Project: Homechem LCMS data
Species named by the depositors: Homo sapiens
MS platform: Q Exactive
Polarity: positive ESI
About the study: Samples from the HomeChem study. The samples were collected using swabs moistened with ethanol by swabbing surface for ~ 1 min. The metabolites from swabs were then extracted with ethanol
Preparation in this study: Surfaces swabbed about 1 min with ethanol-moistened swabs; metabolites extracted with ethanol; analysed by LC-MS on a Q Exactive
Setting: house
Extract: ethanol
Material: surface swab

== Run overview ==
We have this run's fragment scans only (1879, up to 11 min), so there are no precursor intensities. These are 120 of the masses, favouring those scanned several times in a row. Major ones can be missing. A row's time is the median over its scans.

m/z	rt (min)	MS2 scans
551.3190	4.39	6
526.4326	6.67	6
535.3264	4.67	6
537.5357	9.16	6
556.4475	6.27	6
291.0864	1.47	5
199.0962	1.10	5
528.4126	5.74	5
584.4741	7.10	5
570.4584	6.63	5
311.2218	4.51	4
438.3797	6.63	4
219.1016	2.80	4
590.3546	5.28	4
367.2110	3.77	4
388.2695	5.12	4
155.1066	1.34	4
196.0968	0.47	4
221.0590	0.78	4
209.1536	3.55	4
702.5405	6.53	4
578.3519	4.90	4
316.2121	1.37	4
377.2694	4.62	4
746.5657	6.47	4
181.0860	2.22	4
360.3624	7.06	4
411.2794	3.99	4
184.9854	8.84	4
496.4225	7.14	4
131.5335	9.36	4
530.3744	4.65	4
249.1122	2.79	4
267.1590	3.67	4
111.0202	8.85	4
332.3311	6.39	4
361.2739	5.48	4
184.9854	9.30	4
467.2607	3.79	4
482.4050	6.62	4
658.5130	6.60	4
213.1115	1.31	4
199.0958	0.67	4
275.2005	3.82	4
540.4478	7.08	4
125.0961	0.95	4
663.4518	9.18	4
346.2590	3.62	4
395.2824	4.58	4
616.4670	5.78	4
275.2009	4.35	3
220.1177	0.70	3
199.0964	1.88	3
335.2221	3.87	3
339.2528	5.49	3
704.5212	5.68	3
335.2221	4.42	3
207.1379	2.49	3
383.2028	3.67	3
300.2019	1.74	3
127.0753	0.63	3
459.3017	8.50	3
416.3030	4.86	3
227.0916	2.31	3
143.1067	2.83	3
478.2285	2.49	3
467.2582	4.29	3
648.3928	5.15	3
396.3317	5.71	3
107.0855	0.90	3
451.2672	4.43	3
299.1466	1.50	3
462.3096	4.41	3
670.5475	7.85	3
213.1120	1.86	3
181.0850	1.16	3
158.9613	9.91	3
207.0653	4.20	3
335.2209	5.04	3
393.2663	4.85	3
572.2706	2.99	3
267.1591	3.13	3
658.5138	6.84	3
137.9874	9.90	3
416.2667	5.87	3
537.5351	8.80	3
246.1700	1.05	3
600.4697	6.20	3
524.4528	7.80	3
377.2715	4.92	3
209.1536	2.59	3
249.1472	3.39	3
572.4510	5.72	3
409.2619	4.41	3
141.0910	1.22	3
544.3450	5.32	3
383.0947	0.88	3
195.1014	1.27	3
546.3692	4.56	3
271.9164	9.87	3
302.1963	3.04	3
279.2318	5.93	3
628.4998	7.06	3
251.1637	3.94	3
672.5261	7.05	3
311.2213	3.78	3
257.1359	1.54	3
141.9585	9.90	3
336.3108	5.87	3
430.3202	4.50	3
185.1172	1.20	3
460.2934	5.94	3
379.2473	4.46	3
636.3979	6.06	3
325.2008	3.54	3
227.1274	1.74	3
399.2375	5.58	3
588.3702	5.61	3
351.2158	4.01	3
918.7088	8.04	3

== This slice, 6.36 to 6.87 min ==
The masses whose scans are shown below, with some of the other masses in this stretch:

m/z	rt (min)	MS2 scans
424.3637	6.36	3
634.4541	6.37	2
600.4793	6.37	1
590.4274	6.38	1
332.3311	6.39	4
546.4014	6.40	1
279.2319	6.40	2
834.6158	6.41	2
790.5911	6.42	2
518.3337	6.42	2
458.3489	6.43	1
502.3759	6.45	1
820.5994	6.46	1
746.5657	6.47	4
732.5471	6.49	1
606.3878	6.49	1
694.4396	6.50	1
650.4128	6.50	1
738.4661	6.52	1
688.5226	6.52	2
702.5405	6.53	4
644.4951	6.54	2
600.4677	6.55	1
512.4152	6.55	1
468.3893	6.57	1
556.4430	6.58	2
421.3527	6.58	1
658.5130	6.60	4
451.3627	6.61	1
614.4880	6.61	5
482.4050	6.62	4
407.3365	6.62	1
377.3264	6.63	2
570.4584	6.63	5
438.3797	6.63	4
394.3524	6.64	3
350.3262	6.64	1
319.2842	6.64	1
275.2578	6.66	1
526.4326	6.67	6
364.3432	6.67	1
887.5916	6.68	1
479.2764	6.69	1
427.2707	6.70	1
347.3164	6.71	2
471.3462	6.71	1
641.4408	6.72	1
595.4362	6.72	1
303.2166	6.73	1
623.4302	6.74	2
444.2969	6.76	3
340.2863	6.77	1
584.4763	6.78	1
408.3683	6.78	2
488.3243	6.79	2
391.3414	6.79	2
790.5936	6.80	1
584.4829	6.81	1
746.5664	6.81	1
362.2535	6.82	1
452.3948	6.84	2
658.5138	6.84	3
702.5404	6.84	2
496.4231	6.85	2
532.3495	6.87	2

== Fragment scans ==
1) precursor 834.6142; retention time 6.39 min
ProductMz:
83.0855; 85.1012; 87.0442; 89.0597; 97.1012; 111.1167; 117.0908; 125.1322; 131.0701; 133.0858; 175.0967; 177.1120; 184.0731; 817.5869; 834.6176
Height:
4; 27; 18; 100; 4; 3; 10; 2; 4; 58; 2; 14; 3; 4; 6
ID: [M+NH4]+ of C41H84O15; a weak lead is CCCCCCCCCCCCCOCCOCCOCCOCCOCCOCCOCCOCCOCCOCCOCCOCCOCCOCCO or something close to it. Confidence 0.51. Class: Organooxygen compounds.
Ranked candidates for C41H84O15 [M+NH4]+:
0.37 CCCCCCCCCCCCCOCCOCCOCCOCCOCCOCCOCCOCCOCCOCCOCCOCCOCCOCCO
0.05 CC(C)CCCCCCCCCCOCCOCCOCCOCCOCCOCCOCCOCCOCCOCCOCCOCCOCCOCCO
0.58 not listed
Peak formulas, by exact mass:
83.0855 C6H11+
85.1012 C6H13+
87.0442 C4H7O2+
89.0597 C4H9O2+
97.1012 C7H13+
117.0908 C6H13O2+
133.0858 C6H13O3+
177.1120 C8H17O4+
834.6176 C41H88NO15+ precursor

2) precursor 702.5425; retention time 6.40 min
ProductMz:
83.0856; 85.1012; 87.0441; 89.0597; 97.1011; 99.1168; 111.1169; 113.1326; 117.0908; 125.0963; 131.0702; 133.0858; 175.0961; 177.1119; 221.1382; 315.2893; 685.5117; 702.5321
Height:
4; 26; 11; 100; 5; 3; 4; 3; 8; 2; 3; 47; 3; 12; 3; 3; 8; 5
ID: Low-mass fragments fit 133.0858 C6H13O3+, 117.0908 C6H13O2+, 97.1011 C7H13+, 89.0597 C4H9O2+, 87.0441 C4H7O2+, 85.1012 C6H13+. Often a marker: 133.0858 (polyethylene glycol unit), 89.0597 (polyethylene glycol unit); isomers are possible. Formula: undetermined. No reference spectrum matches.

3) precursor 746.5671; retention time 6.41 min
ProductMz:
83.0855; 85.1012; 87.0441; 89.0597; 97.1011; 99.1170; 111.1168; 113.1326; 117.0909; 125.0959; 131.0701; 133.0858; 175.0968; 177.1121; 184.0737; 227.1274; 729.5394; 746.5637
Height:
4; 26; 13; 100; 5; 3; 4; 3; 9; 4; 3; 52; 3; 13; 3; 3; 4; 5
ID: Low-mass fragments fit 133.0858 C6H13O3+, 117.0909 C6H13O2+, 97.1011 C7H13+, 89.0597 C4H9O2+, 87.0441 C4H7O2+, 85.1012 C6H13+. Often a marker: 133.0858 (polyethylene glycol unit), 89.0597 (polyethylene glycol unit); isomers are possible. Formula: undetermined. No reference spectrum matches.

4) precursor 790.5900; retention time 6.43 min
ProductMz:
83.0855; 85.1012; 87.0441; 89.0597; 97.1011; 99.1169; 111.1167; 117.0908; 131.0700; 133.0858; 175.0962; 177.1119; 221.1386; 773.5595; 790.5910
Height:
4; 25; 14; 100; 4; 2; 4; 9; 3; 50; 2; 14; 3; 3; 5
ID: Ion C39H84NO14+, likely [M+NH4]+ of C39H80O14; structure open. Confidence 0.84.
Ranked candidates for C39H80O14 [M+NH4]+:
0.45 CCCCCCCCCCCCCOCCOCCOCCOCCOCCOCCOCCOCCOCCOCCOCCOCCOCCO
0.05 CC(C)CCCCCCCCCCOCCOCCOCCOCCOCCOCCOCCOCCOCCOCCOCCOCCOCCO
0.50 not listed
Peak formulas, by exact mass:
85.1012 C6H13+
87.0441 C4H7O2+
89.0597 C4H9O2+
97.1011 C7H13+
117.0908 C6H13O2+
133.0858 C6H13O3+
177.1119 C8H17O4+
790.5910 C39H84NO14+ precursor

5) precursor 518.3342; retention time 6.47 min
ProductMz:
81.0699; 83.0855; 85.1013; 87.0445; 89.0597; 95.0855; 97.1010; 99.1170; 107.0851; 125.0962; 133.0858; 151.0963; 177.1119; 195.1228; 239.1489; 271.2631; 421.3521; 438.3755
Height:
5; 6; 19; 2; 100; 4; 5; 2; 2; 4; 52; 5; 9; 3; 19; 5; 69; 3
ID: [M+NH4]+ of C23H48O9S; probably CCCCCCCCCCCCCOCCOCCOCCOCCOCCOS(=O)(=O)O or a near isomer. Confidence 0.70. Class: Organic sulfuric acids and derivatives.
Peak formulas, by exact mass:
81.0699 C6H9+
83.0855 C6H11+
85.1013 C6H13+
89.0597 C4H9O2+
95.0855 C7H11+
97.1010 C7H13+
125.0962 C8H13O+
133.0858 C6H13O3+
151.0963 C6H15O4+
177.1119 C8H17O4+
239.1489 C10H23O6+
271.2631 C17H35O2+
421.3521 C23H49O6+ loss of H3NO3S

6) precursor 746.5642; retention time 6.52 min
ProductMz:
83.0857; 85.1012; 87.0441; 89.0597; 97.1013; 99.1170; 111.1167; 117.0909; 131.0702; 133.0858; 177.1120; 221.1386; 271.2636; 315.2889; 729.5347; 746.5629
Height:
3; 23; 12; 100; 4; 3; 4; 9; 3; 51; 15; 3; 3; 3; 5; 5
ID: [M+NH4]+ of C37H76O13; a weak lead is CCCCCCCCCCCCCOCCOCCOCCOCCOCCOCCOCCOCCOCCOCCOCCOCCO or something close to it. Confidence 0.51.
Ranked candidates for C37H76O13 [M+NH4]+:
0.37 CCCCCCCCCCCCCOCCOCCOCCOCCOCCOCCOCCOCCOCCOCCOCCOCCO
0.04 CC(C)CCCCCCCCCCOCCOCCOCCOCCOCCOCCOCCOCCOCCOCCOCCOCCO
0.59 not listed
Peak formulas, by exact mass:
85.1012 C6H13+
87.0441 C4H7O2+
89.0597 C4H9O2+
111.1167 C8H15+
117.0909 C6H13O2+
133.0858 C6H13O3+
177.1120 C8H17O4+
729.5347 C37H77O13+ loss of NH3
746.5629 C37H80NO13+ precursor

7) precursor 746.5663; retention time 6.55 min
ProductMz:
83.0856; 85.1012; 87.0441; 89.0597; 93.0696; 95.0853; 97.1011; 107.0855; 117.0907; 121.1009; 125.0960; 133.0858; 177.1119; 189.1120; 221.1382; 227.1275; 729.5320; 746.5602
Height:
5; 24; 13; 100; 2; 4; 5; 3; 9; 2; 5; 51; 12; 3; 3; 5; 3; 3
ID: Low-mass fragments fit 133.0858 C6H13O3+, 125.0960 C8H13O+, 117.0907 C6H13O2+, 89.0597 C4H9O2+, 87.0441 C4H7O2+, 85.1012 C6H13+, 83.0856 C6H11+. Often a marker: 133.0858 (polyethylene glycol unit), 89.0597 (polyethylene glycol unit); isomers are possible. Formula: undetermined. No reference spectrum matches.

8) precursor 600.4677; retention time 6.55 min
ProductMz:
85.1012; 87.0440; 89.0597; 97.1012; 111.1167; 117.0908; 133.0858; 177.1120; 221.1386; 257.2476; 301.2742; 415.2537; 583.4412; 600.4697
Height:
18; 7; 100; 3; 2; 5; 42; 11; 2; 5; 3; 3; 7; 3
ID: [M+NH4]+ of C30H62O10; a weak lead is CCCCCCCCCCOCC(C)OCC(C)OCCOCCOCCOCCOCCOCCOCCO or something close to it. Confidence 0.50.
Peak formulas, by exact mass:
85.1012 C6H13+
87.0440 C4H7O2+
89.0597 C4H9O2+
117.0908 C6H13O2+
133.0858 C6H13O3+
177.1120 C8H17O4+
257.2476 C16H33O2+
583.4412 C30H63O10+ loss of NH3
600.4697 C30H66NO10+ precursor

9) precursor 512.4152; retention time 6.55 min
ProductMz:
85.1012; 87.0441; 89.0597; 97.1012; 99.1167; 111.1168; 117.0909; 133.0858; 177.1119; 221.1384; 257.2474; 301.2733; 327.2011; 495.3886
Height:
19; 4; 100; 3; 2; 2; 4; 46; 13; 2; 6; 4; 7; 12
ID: [M+NH4]+ of C26H54O8; probably Dodecylheptaglycol, CCCCCCCCCCCCOCCOCCOCCOCCOCCOCCOCCO or a near isomer. Confidence 0.70. Class: Organooxygen compounds.
Peak formulas, by exact mass:
85.1012 C6H13+
87.0441 C4H7O2+
89.0597 C4H9O2+
117.0909 C6H13O2+
133.0858 C6H13O3+
177.1119 C8H17O4+
257.2474 C16H33O2+
327.2011 C14H31O8+
495.3886 C26H55O8+ loss of NH3

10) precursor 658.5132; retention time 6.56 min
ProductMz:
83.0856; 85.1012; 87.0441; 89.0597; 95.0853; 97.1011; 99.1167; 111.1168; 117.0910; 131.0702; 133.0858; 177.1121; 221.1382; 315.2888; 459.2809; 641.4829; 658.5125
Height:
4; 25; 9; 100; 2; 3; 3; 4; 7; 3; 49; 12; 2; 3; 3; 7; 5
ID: [M+NH4]+ of C33H68O11; a weak lead is C13-Alcohol-10-ethoxylate, CCCCCCCCCCCCCOCCOCCOCCOCCOCCOCCOCCOCCOCCOCCO or something close to it. Confidence 0.52. Class: Organooxygen compounds.
Ranked candidates for C33H68O11 [M+NH4]+:
0.41 C13-Alcohol-10-ethoxylate, CCCCCCCCCCCCCOCCOCCOCCOCCOCCOCCOCCOCCOCCOCCO
0.05 CC(C)CCCCCCCCCCOCCOCCOCCOCCOCCOCCOCCOCCOCCOCCO
0.54 not listed
Peak formulas, by exact mass:
85.1012 C6H13+
87.0441 C4H7O2+
89.0597 C4H9O2+
117.0910 C6H13O2+
133.0858 C6H13O3+
177.1121 C8H17O4+
641.4829 C33H69O11+ loss of NH3
658.5125 C33H72NO11+ precursor

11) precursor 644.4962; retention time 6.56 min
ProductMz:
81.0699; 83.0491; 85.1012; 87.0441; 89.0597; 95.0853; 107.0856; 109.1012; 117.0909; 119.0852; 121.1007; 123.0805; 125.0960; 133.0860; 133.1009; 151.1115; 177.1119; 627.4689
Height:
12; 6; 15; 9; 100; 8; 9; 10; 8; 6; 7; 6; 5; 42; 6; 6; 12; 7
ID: [M+NH4]+ of C32H66O11; a weak lead is CCCCCCCCCCCCOCCOCCOCCOCCOCCOCCOCCOCCOCCOCCO or something close to it. Confidence 0.61. Class: Organooxygen compounds. This scan alone may not settle the call.
Peak formulas, by exact mass:
81.0699 C6H9+
83.0491 C5H7O+
85.1012 C6H13+
87.0441 C4H7O2+
89.0597 C4H9O2+
95.0853 C7H11+
107.0856 C8H11+
109.1012 C8H13+
117.0909 C6H13O2+
119.0852 C9H11+
121.1007 C9H13+
123.0805 C8H11O+
125.0960 C8H13O+
133.0860 C6H13O3+
133.1009 C10H13+
151.1115 C10H15O+
177.1119 C8H17O4+
627.4689 C32H67O11+ loss of NH3

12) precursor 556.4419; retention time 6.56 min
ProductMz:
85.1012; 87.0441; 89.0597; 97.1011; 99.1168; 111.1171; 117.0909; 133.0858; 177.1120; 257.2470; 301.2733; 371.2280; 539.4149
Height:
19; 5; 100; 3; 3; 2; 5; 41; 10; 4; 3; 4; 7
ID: [M+NH4]+ of C28H58O9; a weak lead is Octaethylene glycol monododecyl ether, CCCCCCCCCCCCOCCOCCOCCOCCOCCOCCOCCOCCO or something close to it. Confidence 0.58. Class: Organooxygen compounds.
Peak formulas, by exact mass:
85.1012 C6H13+
87.0441 C4H7O2+
89.0597 C4H9O2+
117.0909 C6H13O2+
133.0858 C6H13O3+
177.1120 C8H17O4+
257.2470 C16H33O2+
539.4149 C28H59O9+ loss of NH3

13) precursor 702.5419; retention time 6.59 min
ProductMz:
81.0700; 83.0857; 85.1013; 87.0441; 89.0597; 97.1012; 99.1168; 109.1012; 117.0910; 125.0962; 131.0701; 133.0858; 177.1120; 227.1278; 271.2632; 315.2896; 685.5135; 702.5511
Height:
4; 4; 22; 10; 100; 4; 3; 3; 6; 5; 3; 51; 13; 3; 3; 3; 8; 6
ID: Low-mass fragments fit 133.0858 C6H13O3+, 117.0910 C6H13O2+, 89.0597 C4H9O2+, 87.0441 C4H7O2+, 85.1013 C6H13+. Often a marker: 133.0858 (polyethylene glycol unit), 89.0597 (polyethylene glycol unit); isomers are possible. Formula: undetermined. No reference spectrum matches.

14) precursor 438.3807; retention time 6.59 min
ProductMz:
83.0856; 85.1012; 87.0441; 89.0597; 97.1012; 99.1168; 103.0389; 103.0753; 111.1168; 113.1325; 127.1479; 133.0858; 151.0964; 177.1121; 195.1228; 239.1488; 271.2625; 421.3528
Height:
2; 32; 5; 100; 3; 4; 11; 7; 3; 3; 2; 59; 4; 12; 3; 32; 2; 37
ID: Tentative composition C23H52NO6+. This scan alone may not settle the call. Confidence 0.69.
Ranked candidates for C23H48O6 [M+NH4]+:
0.21 2-[2-[2-[2-(2-tridecoxyethoxy)ethoxy]ethoxy]ethoxy]ethanol, CCCCCCCCCCCCCOCCOCCOCCOCCOCCO
0.79 not listed
Peak formulas, by exact mass:
85.1012 C6H13+
87.0441 C4H7O2+
103.0389 C4H7O3+
103.0753 C5H11O2+
151.0964 C6H15O4+
239.1488 C10H23O6+
421.3528 C23H49O6+ loss of NH3

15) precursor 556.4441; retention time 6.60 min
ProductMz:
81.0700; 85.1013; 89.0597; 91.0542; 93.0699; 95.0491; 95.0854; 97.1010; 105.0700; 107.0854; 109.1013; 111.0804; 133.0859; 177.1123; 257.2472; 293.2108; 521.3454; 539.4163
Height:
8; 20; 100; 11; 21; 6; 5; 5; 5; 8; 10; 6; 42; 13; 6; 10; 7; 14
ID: [M+NH4]+ of C28H58O9; a weak lead is Octaethylene glycol monododecyl ether, CCCCCCCCCCCCOCCOCCOCCOCCOCCOCCOCCOCCO or something close to it. Confidence 0.59. Class: Organooxygen compounds. This scan alone may not settle the call.
Peak formulas, by exact mass:
81.0700 C6H9+
85.1013 C6H13+
89.0597 C4H9O2+
91.0542 C7H7+
93.0699 C7H9+
95.0491 C6H7O+
95.0854 C7H11+
97.1010 C7H13+
105.0700 C8H9+
107.0854 C8H11+
109.1013 C8H13+
111.0804 C7H11O+
133.0859 C6H13O3+
177.1123 C8H17O4+
257.2472 C16H33O2+
293.2108 C18H29O3+
539.4163 C28H59O9+ loss of NH3

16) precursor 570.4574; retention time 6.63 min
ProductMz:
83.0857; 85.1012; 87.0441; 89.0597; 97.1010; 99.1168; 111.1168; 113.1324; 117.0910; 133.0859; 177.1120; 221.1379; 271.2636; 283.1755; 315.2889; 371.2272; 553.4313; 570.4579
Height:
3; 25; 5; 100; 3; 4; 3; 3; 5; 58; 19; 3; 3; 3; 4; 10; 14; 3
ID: Ion C29H64NO9+, likely [M+NH4]+ of C29H60O9; structure open. Confidence 0.97.
Ranked candidates for C29H60O9 [M+NH4]+:
0.24 CCCCCCCCCCCCCOCCOCCOCCOCCOCCOCCOCCOCCO
0.04 CCCCCCCCCCCCOCCOCCOCCOCCOCCOCCOCCOCCOC
0.03 CC(C)CCCCCCCCCCOCCOCCOCCOCCOCCOCCOCCOCCO
0.69 not listed
Peak formulas, by exact mass:
85.1012 C6H13+
87.0441 C4H7O2+
89.0597 C4H9O2+
99.1168 C7H15+
117.0910 C6H13O2+
133.0859 C6H13O3+
177.1120 C8H17O4+
371.2272 C16H35O9+
553.4313 C29H61O9+ loss of NH3
570.4579 C29H64NO9+ precursor

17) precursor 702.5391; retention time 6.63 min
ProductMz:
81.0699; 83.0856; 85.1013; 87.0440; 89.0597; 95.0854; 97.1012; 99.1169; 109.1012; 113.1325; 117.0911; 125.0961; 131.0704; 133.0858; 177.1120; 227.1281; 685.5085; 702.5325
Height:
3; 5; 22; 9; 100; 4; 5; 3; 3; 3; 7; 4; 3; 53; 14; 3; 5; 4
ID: Ion C35H76NO12+, likely [M+NH4]+ of C35H72O12; structure open. Confidence 0.80. Class: Organooxygen compounds.
Ranked candidates for C35H72O12 [M+NH4]+:
0.47 CCCCCCCCCCCCCOCCOCCOCCOCCOCCOCCOCCOCCOCCOCCOCCO
0.04 CC(C)CCCCCCCCCCOCCOCCOCCOCCOCCOCCOCCOCCOCCOCCOCCO
0.49 not listed
Peak formulas, by exact mass:
83.0856 C6H11+
85.1013 C6H13+
87.0440 C4H7O2+
89.0597 C4H9O2+
97.1012 C7H13+
117.0911 C6H13O2+
125.0961 C8H13O+
133.0858 C6H13O3+
177.1120 C8H17O4+
685.5085 C35H73O12+ loss of NH3
702.5325 C35H76NO12+ precursor

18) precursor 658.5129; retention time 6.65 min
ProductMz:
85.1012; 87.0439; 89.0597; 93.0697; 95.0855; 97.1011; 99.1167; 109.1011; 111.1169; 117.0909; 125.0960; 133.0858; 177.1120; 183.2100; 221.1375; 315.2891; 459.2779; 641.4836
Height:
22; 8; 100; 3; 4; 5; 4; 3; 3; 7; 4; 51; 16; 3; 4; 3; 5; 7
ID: [M+NH4]+ of C33H68O11; a weak lead is C13-Alcohol-10-ethoxylate, CCCCCCCCCCCCCOCCOCCOCCOCCOCCOCCOCCOCCOCCOCCO or something close to it. Confidence 0.52. Class: Organooxygen compounds.
Ranked candidates for C33H68O11 [M+NH4]+:
0.41 C13-Alcohol-10-ethoxylate, CCCCCCCCCCCCCOCCOCCOCCOCCOCCOCCOCCOCCOCCOCCO
0.05 CC(C)CCCCCCCCCCOCCOCCOCCOCCOCCOCCOCCOCCOCCOCCO
0.54 not listed
Peak formulas, by exact mass:
85.1012 C6H13+
87.0439 C4H7O2+
89.0597 C4H9O2+
97.1011 C7H13+
117.0909 C6H13O2+
133.0858 C6H13O3+
177.1120 C8H17O4+
221.1375 C10H21O5+
641.4836 C33H69O11+ loss of NH3

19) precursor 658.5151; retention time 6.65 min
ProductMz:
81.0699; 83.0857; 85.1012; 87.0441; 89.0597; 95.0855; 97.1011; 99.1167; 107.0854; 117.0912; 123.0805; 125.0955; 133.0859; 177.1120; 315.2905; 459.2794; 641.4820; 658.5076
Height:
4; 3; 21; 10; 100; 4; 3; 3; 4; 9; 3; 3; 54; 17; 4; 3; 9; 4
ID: Low-mass fragments fit 133.0859 C6H13O3+, 117.0912 C6H13O2+, 89.0597 C4H9O2+, 87.0441 C4H7O2+, 85.1012 C6H13+. Often a marker: 133.0859 (polyethylene glycol unit), 89.0597 (polyethylene glycol unit); isomers are possible. Formula: undetermined. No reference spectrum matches.

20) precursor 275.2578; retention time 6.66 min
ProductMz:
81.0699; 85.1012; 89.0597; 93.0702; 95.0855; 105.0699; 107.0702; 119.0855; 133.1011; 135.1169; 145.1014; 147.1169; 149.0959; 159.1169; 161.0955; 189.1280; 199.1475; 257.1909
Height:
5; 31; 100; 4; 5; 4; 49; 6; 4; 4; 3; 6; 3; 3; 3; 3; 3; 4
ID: Ion C16H35O3+, likely [M+H]+ of C16H34O3; structure open. Confidence 0.95. Class: Organooxygen compounds.
Ranked candidates for C16H34O3 [M+H]+:
0.54 2-(2-dodecoxyethoxy)ethanol, CCCCCCCCCCCCOCCOCCO
0.46 not listed
Peak formulas, by exact mass:
81.0699 C6H9+
85.1012 C6H13+
93.0702 C7H9+
95.0855 C7H11+
107.0702 C4H11O3+

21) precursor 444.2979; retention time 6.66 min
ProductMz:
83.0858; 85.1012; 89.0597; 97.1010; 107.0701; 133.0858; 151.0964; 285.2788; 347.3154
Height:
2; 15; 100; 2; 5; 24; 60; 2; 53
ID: [M+NH4]+ of C20H42O7S; probably 2-[2-(2-tetradecoxyethoxy)ethoxy]ethyl hydrogen sulfate, CCCCCCCCCCCCCCOCCOCCOCCOS(=O)(=O)O or a near isomer. Confidence 0.72. Class: Organic sulfuric acids and derivatives.
Peak formulas, by exact mass:
85.1012 C6H13+
89.0597 C4H9O2+
107.0701 C4H11O3+
133.0858 C6H13O3+
151.0964 C6H15O4+
347.3154 C20H43O4+ loss of H3NO3S

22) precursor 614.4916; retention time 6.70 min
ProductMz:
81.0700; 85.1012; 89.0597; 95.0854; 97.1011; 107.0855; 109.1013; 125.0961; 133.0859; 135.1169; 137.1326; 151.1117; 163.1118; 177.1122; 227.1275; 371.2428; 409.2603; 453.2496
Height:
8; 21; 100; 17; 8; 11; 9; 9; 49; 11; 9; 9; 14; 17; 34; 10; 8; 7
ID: Low-mass fragments fit 163.1118 C11H15O+, 151.1117 C10H15O+, 137.1326 C10H17+, 135.1169 C10H15+, 133.0859 C6H13O3+, 125.0961 C8H13O+, 109.1013 C8H13+, 107.0855 C8H11+, 97.1011 C7H13+, 95.0854 C7H11+, 89.0597 C4H9O2+, 85.1012 C6H13+, 81.0700 C6H9+. Often a marker: 133.0859 (polyethylene glycol unit), 89.0597 (polyethylene glycol unit); isomers are possible. Formula: undetermined. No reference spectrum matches.

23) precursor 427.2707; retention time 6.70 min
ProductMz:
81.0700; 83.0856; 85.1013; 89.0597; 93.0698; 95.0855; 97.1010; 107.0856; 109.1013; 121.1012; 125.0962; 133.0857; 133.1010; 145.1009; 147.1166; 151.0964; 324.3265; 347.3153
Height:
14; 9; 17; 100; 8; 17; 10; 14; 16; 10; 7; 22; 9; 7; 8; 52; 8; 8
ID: Comes out with scan 21, and the two masses fit one molecule, C20H42O7S, as [M+NH4]+ there and [M+H]+ here. [M+H]+ of C20H42O7S; a weak lead is 2-[2-(2-tetradecoxyethoxy)ethoxy]ethyl hydrogen sulfate, CCCCCCCCCCCCCCOCCOCCOCCOS(=O)(=O)O or something close to it. Confidence 0.52. Class: Organic sulfuric acids and derivatives.
Ranked candidates for C20H42O7S [M+H]+:
0.36 2-[2-(2-tetradecoxyethoxy)ethoxy]ethyl hydrogen sulfate, CCCCCCCCCCCCCCOCCOCCOCCOS(=O)(=O)O
0.64 not listed
Peak formulas, by exact mass:
81.0700 C6H9+
83.0856 C6H11+
85.1013 C6H13+
89.0597 C4H9O2+
93.0698 C7H9+
95.0855 C7H11+
97.1010 C7H13+
107.0856 C8H11+
109.1013 C8H13+
121.1012 C9H13+
125.0962 C8H13O+
133.0857 C6H13O3+
133.1010 C10H13+
145.1009 C11H13+
147.1166 C11H15+
151.0964 C6H15O4+
347.3153 C20H43O4+ loss of SO3

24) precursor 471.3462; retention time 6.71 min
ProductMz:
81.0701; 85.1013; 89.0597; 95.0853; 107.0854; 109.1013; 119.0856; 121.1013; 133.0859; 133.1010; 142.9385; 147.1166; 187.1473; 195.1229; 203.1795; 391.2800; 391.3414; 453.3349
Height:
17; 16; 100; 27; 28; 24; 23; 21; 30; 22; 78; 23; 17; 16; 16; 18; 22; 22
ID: Ion C30H47O4+, likely [M+H]+ of C30H46O4; structure open. Confidence 0.84.
Peak formulas, by exact mass:
81.0701 C6H9+
85.1013 C6H13+
95.0853 C7H11+
107.0854 C8H11+
109.1013 C8H13+
119.0856 C9H11+
121.1013 C9H13+
133.1010 C10H13+
147.1166 C11H15+
187.1473 C14H19+
203.1795 C15H23+
453.3349 C30H45O3+ loss of H2O

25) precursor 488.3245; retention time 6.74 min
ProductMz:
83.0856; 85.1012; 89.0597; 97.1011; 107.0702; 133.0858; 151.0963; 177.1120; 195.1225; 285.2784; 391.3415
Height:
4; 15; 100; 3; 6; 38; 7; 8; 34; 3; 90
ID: [M+NH4]+ of C22H46O8S; probably CCCCCCCCCCCCCCOCCOCCOCCOCCOS(=O)(=O)O or a near isomer. Confidence 0.74. Class: Organic sulfuric acids and derivatives.
Peak formulas, by exact mass:
85.1012 C6H13+
89.0597 C4H9O2+
107.0702 C4H11O3+
133.0858 C6H13O3+
151.0963 C6H15O4+
177.1120 C8H17O4+
195.1225 C8H19O5+
391.3415 C22H47O5+ loss of H3NO3S

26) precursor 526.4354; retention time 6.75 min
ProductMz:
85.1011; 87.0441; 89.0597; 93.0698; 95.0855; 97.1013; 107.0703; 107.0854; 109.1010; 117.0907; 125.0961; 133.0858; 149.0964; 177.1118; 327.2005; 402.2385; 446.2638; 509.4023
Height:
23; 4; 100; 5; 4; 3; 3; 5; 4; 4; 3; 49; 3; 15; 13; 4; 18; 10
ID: Low-mass fragments fit 133.0858 C6H13O3+, 107.0854 C8H11+, 89.0597 C4H9O2+, 85.1011 C6H13+. Often a marker: 133.0858 (polyethylene glycol unit), 89.0597 (polyethylene glycol unit); isomers are possible. Formula: undetermined. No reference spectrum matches.

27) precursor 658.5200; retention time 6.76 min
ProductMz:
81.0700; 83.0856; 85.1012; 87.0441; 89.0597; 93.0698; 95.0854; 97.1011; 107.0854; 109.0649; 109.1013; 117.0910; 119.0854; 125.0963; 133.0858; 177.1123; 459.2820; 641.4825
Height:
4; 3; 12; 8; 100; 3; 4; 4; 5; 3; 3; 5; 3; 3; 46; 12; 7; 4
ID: Low-mass fragments fit 133.0858 C6H13O3+, 89.0597 C4H9O2+, 87.0441 C4H7O2+, 85.1012 C6H13+. Often a marker: 133.0858 (polyethylene glycol unit), 89.0597 (polyethylene glycol unit); isomers are possible. Formula: undetermined. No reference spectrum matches.

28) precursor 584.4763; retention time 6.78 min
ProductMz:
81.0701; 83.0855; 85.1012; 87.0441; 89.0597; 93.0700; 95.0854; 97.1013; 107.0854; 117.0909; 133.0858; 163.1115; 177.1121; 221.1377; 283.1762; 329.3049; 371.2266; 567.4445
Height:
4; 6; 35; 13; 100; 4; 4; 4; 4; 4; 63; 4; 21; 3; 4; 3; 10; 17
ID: Low-mass fragments fit 133.0858 C6H13O3+, 89.0597 C4H9O2+, 87.0441 C4H7O2+, 85.1012 C6H13+, 83.0855 C6H11+. Often a marker: 133.0858 (polyethylene glycol unit), 89.0597 (polyethylene glycol unit); isomers are possible. Formula: undetermined. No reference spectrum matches.

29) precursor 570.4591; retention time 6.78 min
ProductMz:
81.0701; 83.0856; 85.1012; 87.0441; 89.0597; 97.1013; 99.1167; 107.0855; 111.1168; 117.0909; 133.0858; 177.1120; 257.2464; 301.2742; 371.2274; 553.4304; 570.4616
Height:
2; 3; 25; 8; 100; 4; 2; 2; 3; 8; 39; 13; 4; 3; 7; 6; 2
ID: Ion C29H64NO9+, likely [M+NH4]+ of C29H60O9; structure open. Confidence 0.99. Class: Organooxygen compounds.
Ranked candidates for C29H60O9 [M+NH4]+:
0.24 CCCCCCCCCCCCCOCCOCCOCCOCCOCCOCCOCCOCCO
0.04 CCCCCCCCCCCCOCCOCCOCCOCCOCCOCCOCCOCCOC
0.03 CC(C)CCCCCCCCCCOCCOCCOCCOCCOCCOCCOCCOCCO
0.69 not listed
Peak formulas, by exact mass:
85.1012 C6H13+
87.0441 C4H7O2+
89.0597 C4H9O2+
97.1013 C7H13+
117.0909 C6H13O2+
133.0858 C6H13O3+
177.1120 C8H17O4+
371.2274 C16H35O9+
553.4304 C29H61O9+ loss of NH3
570.4616 C29H64NO9+ precursor

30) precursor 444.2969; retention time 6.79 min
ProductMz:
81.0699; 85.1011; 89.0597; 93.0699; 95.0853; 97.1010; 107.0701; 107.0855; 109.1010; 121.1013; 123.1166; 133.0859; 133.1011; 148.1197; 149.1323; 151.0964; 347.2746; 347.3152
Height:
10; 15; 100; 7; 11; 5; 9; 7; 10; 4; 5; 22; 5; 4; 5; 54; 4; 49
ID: Tentative composition C20H46NO7S+. This scan alone may not settle the call. Confidence 0.54.
Ranked candidates for C20H42O7S [M+NH4]+:
0.32 2-[2-(2-tetradecoxyethoxy)ethoxy]ethyl hydrogen sulfate, CCCCCCCCCCCCCCOCCOCCOCCOS(=O)(=O)O
0.68 not listed
Peak formulas, by exact mass:
81.0699 C6H9+
85.1011 C6H13+
89.0597 C4H9O2+
93.0699 C7H9+
95.0853 C7H11+
97.1010 C7H13+
107.0701 C4H11O3+
107.0855 C8H11+
109.1010 C8H13+
121.1013 C9H13+
123.1166 C9H15+
133.0859 C6H13O3+
133.1011 C10H13+
149.1323 C11H17+
151.0964 C6H15O4+
347.3152 C20H43O4+ loss of H3NO3S

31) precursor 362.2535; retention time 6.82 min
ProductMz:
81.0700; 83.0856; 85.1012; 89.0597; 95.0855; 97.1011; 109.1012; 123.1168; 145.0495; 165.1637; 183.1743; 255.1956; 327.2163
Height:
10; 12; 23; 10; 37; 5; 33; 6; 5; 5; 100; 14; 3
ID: [M+NH4]+ of C18H32O6; a weak lead is 2-(2-dodecanoyloxypropanoyloxy)propanoic acid, CCCCCCCCCCCC(=O)OC(C)C(=O)OC(C)C(=O)O or something close to it. Confidence 0.53.
Peak formulas, by exact mass:
81.0700 C6H9+
83.0856 C6H11+
85.1012 C6H13+
89.0597 C4H9O2+
95.0855 C7H11+
97.1011 C7H13+
109.1012 C8H13+
123.1168 C9H15+
145.0495 C6H9O4+
165.1637 C12H21+
183.1743 C12H23O+
255.1956 C15H27O3+

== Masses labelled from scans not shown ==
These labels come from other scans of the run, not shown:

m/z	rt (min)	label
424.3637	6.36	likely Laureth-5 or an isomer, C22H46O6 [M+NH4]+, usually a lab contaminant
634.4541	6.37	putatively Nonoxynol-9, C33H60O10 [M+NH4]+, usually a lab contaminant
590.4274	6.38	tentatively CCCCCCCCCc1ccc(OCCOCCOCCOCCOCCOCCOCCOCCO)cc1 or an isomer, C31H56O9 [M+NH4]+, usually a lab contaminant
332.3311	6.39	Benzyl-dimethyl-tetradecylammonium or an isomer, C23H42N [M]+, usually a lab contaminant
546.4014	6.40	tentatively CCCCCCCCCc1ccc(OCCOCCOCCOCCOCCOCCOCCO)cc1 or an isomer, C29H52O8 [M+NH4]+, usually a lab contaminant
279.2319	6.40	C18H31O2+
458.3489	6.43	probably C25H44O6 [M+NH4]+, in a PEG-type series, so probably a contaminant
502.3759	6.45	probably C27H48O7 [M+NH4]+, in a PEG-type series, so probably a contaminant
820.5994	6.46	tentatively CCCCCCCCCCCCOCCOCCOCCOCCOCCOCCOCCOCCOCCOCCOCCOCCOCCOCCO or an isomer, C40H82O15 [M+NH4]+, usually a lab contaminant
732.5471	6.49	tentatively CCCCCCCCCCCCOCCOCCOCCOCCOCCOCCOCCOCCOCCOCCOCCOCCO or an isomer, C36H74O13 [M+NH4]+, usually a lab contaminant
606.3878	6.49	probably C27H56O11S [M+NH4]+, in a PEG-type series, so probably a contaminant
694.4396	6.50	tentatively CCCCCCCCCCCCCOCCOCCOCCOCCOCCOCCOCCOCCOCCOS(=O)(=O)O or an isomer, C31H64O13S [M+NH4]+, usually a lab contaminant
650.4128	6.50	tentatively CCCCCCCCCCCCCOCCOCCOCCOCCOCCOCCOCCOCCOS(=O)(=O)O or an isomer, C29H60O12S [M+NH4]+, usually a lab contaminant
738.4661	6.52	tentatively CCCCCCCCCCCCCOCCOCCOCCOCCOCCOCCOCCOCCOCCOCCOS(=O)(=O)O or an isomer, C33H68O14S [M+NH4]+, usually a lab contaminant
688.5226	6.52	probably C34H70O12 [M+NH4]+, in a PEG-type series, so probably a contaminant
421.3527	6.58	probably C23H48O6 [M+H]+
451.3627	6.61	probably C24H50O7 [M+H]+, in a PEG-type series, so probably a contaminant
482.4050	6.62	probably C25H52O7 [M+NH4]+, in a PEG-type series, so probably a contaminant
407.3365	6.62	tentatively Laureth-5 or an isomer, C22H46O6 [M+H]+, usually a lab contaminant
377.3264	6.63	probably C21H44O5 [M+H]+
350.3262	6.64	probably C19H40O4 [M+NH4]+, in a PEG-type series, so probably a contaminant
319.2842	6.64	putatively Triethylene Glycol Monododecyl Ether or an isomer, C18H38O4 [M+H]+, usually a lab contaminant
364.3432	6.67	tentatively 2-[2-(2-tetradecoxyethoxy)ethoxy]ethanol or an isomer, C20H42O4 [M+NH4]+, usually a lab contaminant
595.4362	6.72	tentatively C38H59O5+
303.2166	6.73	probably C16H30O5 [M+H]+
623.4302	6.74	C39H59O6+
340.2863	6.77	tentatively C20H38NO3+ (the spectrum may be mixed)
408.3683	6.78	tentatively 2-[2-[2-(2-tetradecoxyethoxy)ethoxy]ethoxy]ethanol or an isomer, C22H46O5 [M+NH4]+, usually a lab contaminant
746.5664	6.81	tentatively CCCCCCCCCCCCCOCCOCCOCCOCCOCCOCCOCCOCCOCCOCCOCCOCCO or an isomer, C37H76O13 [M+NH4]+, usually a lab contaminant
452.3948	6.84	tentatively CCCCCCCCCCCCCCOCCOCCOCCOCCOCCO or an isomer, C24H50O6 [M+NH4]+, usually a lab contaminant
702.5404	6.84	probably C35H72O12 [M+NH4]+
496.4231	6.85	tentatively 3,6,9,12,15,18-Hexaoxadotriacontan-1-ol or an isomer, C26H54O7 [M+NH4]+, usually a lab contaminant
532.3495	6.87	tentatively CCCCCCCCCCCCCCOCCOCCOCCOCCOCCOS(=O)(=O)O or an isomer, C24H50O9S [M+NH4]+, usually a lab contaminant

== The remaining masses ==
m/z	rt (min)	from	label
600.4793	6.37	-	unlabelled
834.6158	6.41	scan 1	tentatively CCCCCCCCCCCCCOCCOCCOCCOCCOCCOCCOCCOCCOCCOCCOCCOCCOCCOCCO or an isomer, C41H84O15 [M+NH4]+, usually a lab contaminant
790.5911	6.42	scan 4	probably C39H80O14 [M+NH4]+
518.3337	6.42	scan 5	likely CCCCCCCCCCCCCOCCOCCOCCOCCOCCOS(=O)(=O)O or an isomer, C23H48O9S [M+NH4]+, usually a lab contaminant
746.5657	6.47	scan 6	tentatively CCCCCCCCCCCCCOCCOCCOCCOCCOCCOCCOCCOCCOCCOCCOCCOCCO or an isomer, C37H76O13 [M+NH4]+, usually a lab contaminant
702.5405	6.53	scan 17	probably C35H72O12 [M+NH4]+
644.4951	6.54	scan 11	tentatively CCCCCCCCCCCCOCCOCCOCCOCCOCCOCCOCCOCCOCCOCCO or an isomer, C32H66O11 [M+NH4]+, usually a lab contaminant
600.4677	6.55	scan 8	tentatively CCCCCCCCCCOCC(C)OCC(C)OCCOCCOCCOCCOCCOCCOCCO or an isomer, C30H62O10 [M+NH4]+, usually a lab contaminant
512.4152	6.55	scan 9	likely Dodecylheptaglycol or an isomer, C26H54O8 [M+NH4]+, usually a lab contaminant
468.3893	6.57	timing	probably [M+NH4]+ of the molecule that gives 451.3627 (C24H50O7), in a PEG-type series, so probably a contaminant
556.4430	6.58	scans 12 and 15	tentatively Octaethylene glycol monododecyl ether or an isomer, C28H58O9 [M+NH4]+, usually a lab contaminant
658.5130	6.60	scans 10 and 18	tentatively C13-Alcohol-10-ethoxylate or an isomer, C33H68O11 [M+NH4]+, usually a lab contaminant
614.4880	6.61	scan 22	unlabelled
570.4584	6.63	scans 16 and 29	probably C29H60O9 [M+NH4]+, in a PEG-type series, so probably a contaminant
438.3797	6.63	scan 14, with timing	probably [M+NH4]+ of the molecule that gives 421.3527 (C23H48O6)
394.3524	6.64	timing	probably [M+NH4]+ of the molecule that gives 377.3264 (C21H44O5)
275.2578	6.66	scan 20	probably C16H34O3 [M+H]+, in a PEG-type series, so probably a contaminant
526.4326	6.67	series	likely an ethoxylated polymer, one of a series with steps of C2H4O
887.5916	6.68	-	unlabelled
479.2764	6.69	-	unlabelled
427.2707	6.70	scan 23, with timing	probably [M+H]+ of the molecule that gives 444.2969 (C20H42O7S), usually a lab contaminant
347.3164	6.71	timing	probably [M+H]+ of the molecule that gives 364.3432 (tentatively 2-[2-(2-tetradecoxyethoxy)ethoxy]ethanol or an isomer), usually a lab contaminant
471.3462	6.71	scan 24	probably C30H46O4 [M+H]+
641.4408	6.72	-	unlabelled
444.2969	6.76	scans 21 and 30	likely 2-[2-(2-tetradecoxyethoxy)ethoxy]ethyl hydrogen sulfate or an isomer, C20H42O7S [M+NH4]+, usually a lab contaminant
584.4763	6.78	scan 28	unlabelled
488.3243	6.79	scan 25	likely CCCCCCCCCCCCCCOCCOCCOCCOCCOS(=O)(=O)O or an isomer, C22H46O8S [M+NH4]+, usually a lab contaminant
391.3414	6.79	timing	probably [M+H]+ of the molecule that gives 408.3683 (C22H46O5), usually a lab contaminant
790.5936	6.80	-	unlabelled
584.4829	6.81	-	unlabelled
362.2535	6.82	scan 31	tentatively 2-(2-dodecanoyloxypropanoyloxy)propanoic acid or an isomer, C18H32O6 [M+NH4]+
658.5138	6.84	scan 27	unlabelled

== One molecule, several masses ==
- At 6.58 min, 2 masses probably come from one molecule, C23H48O6: 421.3527 [M+H]+ and 438.3797 [M+NH4]+.
- At 6.61 min, 2 masses probably come from one molecule, C24H50O7, in a PEG-type series, so probably a contaminant: 451.3627 [M+H]+ and 468.3893 [M+NH4]+.
- At 6.63 min, 2 masses probably come from one molecule, C21H44O5: 377.3264 [M+H]+ and 394.3524 [M+NH4]+.
- At 6.67 min, 2 masses probably come from one molecule, tentatively 2-[2-(2-tetradecoxyethoxy)ethoxy]ethanol or an isomer (C20H42O4), usually a lab contaminant: 364.3432 [M+NH4]+ and 347.3164 [M+H]+.
- At 6.76 min, 2 masses probably come from one molecule, likely 2-[2-(2-tetradecoxyethoxy)ethoxy]ethyl hydrogen sulfate or an isomer (C20H42O7S), usually a lab contaminant: 444.2969 [M+NH4]+ and 427.2707 [M+H]+.
- At 6.78 min, 2 masses probably come from one molecule, tentatively 2-[2-[2-(2-tetradecoxyethoxy)ethoxy]ethoxy]ethanol or an isomer (C22H46O5), usually a lab contaminant: 408.3683 [M+NH4]+ and 391.3414 [M+H]+.